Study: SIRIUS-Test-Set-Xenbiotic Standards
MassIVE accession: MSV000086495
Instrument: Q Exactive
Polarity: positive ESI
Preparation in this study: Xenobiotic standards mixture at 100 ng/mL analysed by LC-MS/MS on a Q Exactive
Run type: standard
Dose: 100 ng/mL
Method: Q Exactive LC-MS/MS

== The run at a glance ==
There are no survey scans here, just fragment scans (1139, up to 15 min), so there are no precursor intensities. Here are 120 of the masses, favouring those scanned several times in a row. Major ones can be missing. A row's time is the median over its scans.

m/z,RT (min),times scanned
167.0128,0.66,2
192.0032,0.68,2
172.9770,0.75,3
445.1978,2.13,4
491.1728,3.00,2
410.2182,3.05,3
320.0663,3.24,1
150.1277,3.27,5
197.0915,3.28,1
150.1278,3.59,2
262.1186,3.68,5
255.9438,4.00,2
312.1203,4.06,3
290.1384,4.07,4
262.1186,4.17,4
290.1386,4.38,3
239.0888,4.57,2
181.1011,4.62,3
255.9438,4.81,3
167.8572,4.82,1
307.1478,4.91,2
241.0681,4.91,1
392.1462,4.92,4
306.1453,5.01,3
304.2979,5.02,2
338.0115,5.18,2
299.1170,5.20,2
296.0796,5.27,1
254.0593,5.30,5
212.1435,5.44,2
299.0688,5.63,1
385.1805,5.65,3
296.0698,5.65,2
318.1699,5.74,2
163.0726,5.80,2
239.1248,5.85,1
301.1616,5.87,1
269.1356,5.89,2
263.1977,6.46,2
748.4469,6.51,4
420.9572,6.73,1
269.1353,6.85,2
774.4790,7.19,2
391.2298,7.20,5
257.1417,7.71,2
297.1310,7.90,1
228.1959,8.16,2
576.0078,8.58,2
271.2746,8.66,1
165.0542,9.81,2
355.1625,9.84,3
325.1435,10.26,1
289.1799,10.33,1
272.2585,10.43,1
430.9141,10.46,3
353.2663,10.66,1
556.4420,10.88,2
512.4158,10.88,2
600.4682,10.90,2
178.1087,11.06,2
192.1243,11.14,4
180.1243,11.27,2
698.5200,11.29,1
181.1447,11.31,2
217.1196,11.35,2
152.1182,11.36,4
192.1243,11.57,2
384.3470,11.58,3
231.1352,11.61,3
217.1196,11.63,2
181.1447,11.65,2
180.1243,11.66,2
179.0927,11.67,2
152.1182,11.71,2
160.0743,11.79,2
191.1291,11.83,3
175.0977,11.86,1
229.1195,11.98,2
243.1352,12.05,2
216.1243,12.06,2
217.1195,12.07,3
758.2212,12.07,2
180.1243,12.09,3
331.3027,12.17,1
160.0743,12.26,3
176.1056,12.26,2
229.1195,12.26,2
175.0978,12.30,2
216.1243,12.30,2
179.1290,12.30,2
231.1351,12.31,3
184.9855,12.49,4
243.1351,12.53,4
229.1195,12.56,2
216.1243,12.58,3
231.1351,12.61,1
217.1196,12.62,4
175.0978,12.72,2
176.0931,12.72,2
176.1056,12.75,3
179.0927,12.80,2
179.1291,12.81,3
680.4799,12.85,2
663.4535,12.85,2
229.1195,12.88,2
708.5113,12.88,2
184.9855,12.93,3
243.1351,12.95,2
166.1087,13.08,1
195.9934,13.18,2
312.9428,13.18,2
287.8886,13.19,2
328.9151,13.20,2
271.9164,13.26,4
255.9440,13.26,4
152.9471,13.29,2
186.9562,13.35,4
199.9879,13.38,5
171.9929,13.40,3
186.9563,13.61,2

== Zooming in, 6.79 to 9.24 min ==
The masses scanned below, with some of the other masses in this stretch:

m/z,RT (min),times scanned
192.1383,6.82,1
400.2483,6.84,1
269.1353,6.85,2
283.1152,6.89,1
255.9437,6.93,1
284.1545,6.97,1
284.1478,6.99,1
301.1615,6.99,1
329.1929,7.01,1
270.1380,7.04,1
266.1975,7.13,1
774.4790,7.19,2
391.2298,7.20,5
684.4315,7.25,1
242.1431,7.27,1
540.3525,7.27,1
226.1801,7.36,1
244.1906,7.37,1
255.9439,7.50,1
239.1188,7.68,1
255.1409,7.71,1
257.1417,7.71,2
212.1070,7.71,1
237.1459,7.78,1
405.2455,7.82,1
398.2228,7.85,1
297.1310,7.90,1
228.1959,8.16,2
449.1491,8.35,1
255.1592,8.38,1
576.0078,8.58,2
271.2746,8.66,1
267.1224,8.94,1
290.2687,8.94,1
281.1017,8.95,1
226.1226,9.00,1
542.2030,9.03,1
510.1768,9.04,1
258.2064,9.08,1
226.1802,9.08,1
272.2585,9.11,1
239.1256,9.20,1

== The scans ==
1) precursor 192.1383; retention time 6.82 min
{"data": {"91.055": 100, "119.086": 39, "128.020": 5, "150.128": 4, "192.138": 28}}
Composition C12H18NO+; not identified further.
Peak assignments:
192.138: precursor
119.086: C9H11+ loss of C3H7NO
91.055: C7H7+

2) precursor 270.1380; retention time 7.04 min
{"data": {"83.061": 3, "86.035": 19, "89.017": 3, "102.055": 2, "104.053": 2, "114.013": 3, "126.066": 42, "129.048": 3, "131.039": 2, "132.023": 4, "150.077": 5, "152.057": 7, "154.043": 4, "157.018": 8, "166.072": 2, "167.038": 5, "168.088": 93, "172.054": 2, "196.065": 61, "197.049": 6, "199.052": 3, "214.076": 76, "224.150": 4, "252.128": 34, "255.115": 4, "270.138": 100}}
Likely formula C11H19N5OS ([M+H]+, ion C11H20N5OS+).
Ranked candidates for C11H19N5OS [M+H]+:
CS(=O)c1nc(NC2CC2)nc(NC(C)(C)C)n1 49%
something else 51%
Peak assignments:
270.138: precursor
252.128: C11H18N5S+ loss of H2O
224.150: C10H18N5O+ loss of CH2S
214.076: C7H12N5OS+ loss of C4H8
197.049: C7H9N4OS+ loss of C4H11N
196.065: C7H10N5S+ loss of C4H10O
168.088: C6H10N5O+
167.038: C6H7N4S+
157.018: C4H5N4OS+
154.043: C6H8N3S+
152.057: C5H6N5O+
150.077: C6H8N5+
132.023: C3H6N3OS+
126.066: C5H8N3O+

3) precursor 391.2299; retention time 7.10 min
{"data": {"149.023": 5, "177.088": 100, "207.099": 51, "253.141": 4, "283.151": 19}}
Hexa(methoxymethyl)melamine, C15H30N6O6, [M+H]+, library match (level 2). SMILES COCN(COC)c1nc(N(COC)COC)nc(N(COC)COC)n1 Stereochemistry is not determined.
Peak assignments:
253.141: C9H21N2O6+

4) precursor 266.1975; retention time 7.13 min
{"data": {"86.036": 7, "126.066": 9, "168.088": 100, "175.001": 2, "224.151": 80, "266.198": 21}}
Likely formula C13H23N5O ([M+H]+, ion C13H24N5O+).
Peak assignments:
266.198: precursor
224.151: C10H18N5O+ loss of C3H6
168.088: C6H10N5O+ loss of C7H14
126.066: C5H8N3O+

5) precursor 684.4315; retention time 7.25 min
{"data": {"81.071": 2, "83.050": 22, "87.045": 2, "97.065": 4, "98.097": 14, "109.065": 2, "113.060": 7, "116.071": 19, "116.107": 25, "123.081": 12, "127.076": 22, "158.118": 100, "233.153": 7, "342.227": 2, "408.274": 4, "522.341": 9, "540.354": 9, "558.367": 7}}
Likely formula C36H61NO11 ([M+H]+, ion C36H62NO11+).
Peak assignments:
558.367: C29H52NO9+
540.354: C29H50NO8+
408.274: C23H38NO5+
158.118: C8H16NO2+
127.076: C7H11O2+
123.081: C8H11O+
116.107: C6H14NO+
116.071: C5H10NO2+
113.060: C6H9O2+
98.097: C6H12N+
97.065: C6H9O+
83.050: C5H7O+

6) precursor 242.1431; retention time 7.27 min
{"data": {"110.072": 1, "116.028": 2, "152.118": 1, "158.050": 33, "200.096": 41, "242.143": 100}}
Level 2: Prometryn | C10H19N5S | [M+H]+ | CSc1nc(NC(C)C)nc(NC(C)C)n1.
Peak assignments:
242.143: precursor
200.096: C7H14N5S+ loss of C3H6
152.118: C8H14N3+ loss of C2H6N2S
116.028: C3H6N3S+
110.072: C5H8N3+

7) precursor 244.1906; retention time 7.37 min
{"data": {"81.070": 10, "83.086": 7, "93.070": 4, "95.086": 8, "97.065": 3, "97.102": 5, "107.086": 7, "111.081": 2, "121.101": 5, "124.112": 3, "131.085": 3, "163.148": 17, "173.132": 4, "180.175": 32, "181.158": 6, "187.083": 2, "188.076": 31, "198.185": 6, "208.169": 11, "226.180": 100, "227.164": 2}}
Likely formula C13H25NO3 ([M+H]+, ion C13H26NO3+).
Ranked candidates for C13H25NO3 [M+H]+:
13-amino-13-oxotridecanoic acid, NC(=O)CCCCCCCCCCCC(=O)O (in silico) 21%
something else 79%
Peak assignments:
226.180: C13H24NO2+ loss of H2O
208.169: C13H22NO+ loss of 2 H2O
198.185: C12H24NO+ loss of CH2O2
181.158: C12H21O+ loss of CH5NO2
180.175: C12H22N+ loss of CH2O2 + H2O
173.132: C13H17+
163.148: C12H19+
121.101: C9H13+
107.086: C8H11+
97.102: C7H13+
95.086: C7H11+
83.086: C6H11+
81.070: C6H9+

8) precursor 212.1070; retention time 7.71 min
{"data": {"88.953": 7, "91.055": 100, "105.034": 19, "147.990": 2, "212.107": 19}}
Composition C14H14NO+; not identified further. Likely class: Benzene and substituted derivatives.
Peak assignments:
212.107: precursor
105.034: C7H5O+
91.055: C7H7+

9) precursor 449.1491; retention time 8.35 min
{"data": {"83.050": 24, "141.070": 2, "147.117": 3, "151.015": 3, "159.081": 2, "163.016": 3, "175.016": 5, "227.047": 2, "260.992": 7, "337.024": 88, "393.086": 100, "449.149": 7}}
[M+H]+ of C19H30O8P2; best candidate, uncertain: CC(C)(C)c1ccc(OP2(=O)OCC3(COP(=O)(O)OC3)CO2)c(C(C)(C)C)c1.
Ranked candidates for C19H30O8P2 [M+H]+:
CC(C)(C)c1ccc(OP2(=O)OCC3(COP(=O)(O)OC3)CO2)c(C(C)(C)C)c1 51%
something else 49%
Peak assignments:
449.149: precursor
393.086: C15H23O8P2+ loss of C4H8
337.024: C11H15O8P2+
175.016: C6H8O4P+
83.050: C5H7O+

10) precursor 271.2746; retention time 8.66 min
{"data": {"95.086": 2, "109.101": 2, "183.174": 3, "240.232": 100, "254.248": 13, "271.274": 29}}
[M+H]+ of C16H34N2O; a weak lead is N-[3-(methylamino)propyl]dodecanamide, CCCCCCCCCCCC(=O)NCCCNC or something close to it.
Peak assignments:
271.274: precursor
254.248: C16H32NO+ loss of NH3
240.232: C15H30NO+ loss of CH5N

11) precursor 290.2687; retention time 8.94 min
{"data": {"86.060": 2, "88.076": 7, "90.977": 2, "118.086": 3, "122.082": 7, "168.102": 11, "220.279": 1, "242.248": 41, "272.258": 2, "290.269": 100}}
Likely formula C16H35NO3 ([M+H]+, ion C16H36NO3+).
Ranked candidates for C16H35NO3 [M+H]+:
N,N-bis(2-hydroxyethyl)dodecan-1-amine oxide, CCCCCCCCCCCC[N+]([O-])(CCO)CCO 46%
something else 54%
Peak assignments:
290.269: precursor
242.248: C15H32NO+ loss of CH4O2
122.082: C4H12NO3+
118.086: C5H12NO2+
88.076: C4H10NO+

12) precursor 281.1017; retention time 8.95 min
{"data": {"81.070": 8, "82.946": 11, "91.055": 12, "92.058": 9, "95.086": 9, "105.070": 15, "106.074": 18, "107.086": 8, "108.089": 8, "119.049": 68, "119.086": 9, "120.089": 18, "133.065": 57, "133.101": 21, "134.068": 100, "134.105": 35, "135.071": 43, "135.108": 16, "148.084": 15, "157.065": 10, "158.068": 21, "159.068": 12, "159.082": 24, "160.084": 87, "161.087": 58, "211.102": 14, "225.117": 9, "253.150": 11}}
Losses from the precursor: C6H10O5 to 119.049, C6H8O6 to 105.070. Low-mass fragments fit 133.101 C10H13+, 119.086 C9H11+, 107.086 C8H11+, 105.070 C8H9+, 95.086 C7H11+, 91.055 C7H7+, 81.070 C6H9+.

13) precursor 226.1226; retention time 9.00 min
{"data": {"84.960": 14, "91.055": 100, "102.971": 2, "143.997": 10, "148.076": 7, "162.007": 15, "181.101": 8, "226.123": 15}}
Ion formula probably C15H16NO+.
Peak assignments:
226.123: precursor
181.101: C14H13+ loss of CH3NO
148.076: C9H10NO+ loss of C6H6
91.055: C7H7+

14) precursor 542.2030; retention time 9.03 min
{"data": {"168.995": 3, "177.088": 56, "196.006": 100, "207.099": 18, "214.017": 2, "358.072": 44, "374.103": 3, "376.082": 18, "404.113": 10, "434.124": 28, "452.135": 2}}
Candidate ion formulas, none certain: C25H34N3NaO7P+, score 0.39.

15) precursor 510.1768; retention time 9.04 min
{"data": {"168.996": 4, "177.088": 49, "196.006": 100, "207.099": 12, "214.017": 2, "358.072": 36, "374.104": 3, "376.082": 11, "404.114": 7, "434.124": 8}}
Candidate ion formulas, none certain: C22H33NNaO9S+, score 0.48.

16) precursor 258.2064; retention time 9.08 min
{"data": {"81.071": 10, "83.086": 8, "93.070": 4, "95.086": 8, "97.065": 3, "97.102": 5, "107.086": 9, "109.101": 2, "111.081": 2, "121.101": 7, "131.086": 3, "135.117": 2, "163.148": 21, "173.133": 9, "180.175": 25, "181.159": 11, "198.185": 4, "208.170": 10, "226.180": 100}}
Likely formula C14H27NO3 ([M+H]+, ion C14H28NO3+). Likely class: Fatty Acyls.
Ranked candidates for C14H27NO3 [M+H]+:
COC(=O)CCCCCCCCCCCC(N)=O (in silico) 9%
14-amino-14-oxotetradecanoic acid, NC(=O)CCCCCCCCCCCCC(=O)O (in silico) 3%
something else 88%
Peak assignments:
226.180: C13H24NO2+ loss of CH4O
208.170: C13H22NO+
181.159: C12H21O+ loss of C2H7NO2
180.175: C12H22N+ loss of C2H6O3
173.133: C13H17+
163.148: C12H19+
121.101: C9H13+
107.086: C8H11+
97.102: C7H13+
95.086: C7H11+
83.086: C6H11+
81.071: C6H9+

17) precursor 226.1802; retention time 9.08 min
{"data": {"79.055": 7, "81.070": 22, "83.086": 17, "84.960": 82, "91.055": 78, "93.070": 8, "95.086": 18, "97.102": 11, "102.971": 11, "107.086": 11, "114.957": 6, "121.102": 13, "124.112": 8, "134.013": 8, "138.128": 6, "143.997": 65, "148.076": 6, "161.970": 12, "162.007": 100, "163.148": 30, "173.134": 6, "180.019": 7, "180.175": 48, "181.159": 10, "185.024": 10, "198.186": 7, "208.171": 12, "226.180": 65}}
Ion formula probably C13H24NO2+.

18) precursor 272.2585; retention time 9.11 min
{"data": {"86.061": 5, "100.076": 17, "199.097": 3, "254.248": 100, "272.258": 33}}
Likely formula C16H33NO2 ([M+H]+, ion C16H34NO2+).
Ranked candidates for C16H33NO2 [M+H]+:
CCCCCCCCCCCCN1CCOC(O)C1 (in silico) 11%
something else 89%
Peak assignments:
272.258: precursor
254.248: C16H32NO+ loss of H2O
100.076: C5H10NO+
86.061: C4H8NO+

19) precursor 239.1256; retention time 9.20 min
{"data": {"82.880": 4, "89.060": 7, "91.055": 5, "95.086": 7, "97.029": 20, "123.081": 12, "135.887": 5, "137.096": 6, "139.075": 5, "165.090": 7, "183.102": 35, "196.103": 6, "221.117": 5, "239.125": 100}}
Likely formula C11H20O4 ([M+Na]+, ion C11H20NaO4+).
Peak assignments:
239.125: precursor
183.102: C10H15O3+
139.075: C8H11O2+
137.096: C9H13O+
123.081: C8H11O+
97.029: C5H5O2+
95.086: C7H11+
91.055: C7H7+
89.060: C4H9O2+

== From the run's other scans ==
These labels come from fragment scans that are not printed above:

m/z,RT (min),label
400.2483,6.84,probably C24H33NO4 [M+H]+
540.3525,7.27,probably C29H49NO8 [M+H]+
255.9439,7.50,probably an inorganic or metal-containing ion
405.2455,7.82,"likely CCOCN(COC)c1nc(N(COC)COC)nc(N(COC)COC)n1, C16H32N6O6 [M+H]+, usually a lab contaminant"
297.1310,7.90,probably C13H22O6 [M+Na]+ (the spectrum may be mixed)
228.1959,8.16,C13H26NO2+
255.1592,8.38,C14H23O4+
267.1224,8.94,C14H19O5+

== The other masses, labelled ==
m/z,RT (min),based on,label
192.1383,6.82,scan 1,C12H18NO+
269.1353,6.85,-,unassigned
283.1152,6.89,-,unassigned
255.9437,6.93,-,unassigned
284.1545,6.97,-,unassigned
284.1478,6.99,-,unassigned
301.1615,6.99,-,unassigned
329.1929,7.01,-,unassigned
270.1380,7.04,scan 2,probably C11H19N5OS [M+H]+
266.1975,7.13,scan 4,probably C13H23N5O [M+H]+
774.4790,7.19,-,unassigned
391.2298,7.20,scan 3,"putatively Hexa(methoxymethyl)melamine, C15H30N6O6 [M+H]+, usually a lab contaminant"
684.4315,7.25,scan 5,probably C36H61NO11 [M+H]+
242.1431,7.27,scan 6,"putatively Prometryn, C10H19N5S [M+H]+"
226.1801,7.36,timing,probably [M+H-H2O]+ of the molecule that gives 244.1906 (C13H25NO3)
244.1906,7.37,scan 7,probably C13H25NO3 [M+H]+
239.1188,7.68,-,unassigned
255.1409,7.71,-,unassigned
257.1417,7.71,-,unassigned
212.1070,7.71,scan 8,C14H14NO+
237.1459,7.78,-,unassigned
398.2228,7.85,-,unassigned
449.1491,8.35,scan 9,"tentatively CC(C)(C)c1ccc(OP2(=O)OCC3(COP(=O)(O)OC3)CO2)c(C(C)(C)C)c1, C19H30O8P2 [M+H]+, usually a lab contaminant"
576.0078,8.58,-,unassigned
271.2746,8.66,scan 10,"tentatively N-[3-(methylamino)propyl]dodecanamide or an isomer, C16H34N2O [M+H]+, usually a lab contaminant"
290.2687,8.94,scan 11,probably C16H35NO3 [M+H]+
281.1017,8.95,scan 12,unassigned
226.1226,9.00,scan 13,tentatively C15H16NO+
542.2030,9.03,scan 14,unassigned
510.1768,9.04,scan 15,unassigned
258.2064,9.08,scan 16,probably C14H27NO3 [M+H]+
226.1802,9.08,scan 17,tentatively C13H24NO2+
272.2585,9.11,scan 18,probably C16H33NO2 [M+H]+
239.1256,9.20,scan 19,probably C11H20O4 [M+Na]+

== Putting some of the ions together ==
- At 7.37 min, 2 masses probably come from one molecule, C13H25NO3: 244.1906 [M+H]+ and 226.1801 [M+H-H2O]+.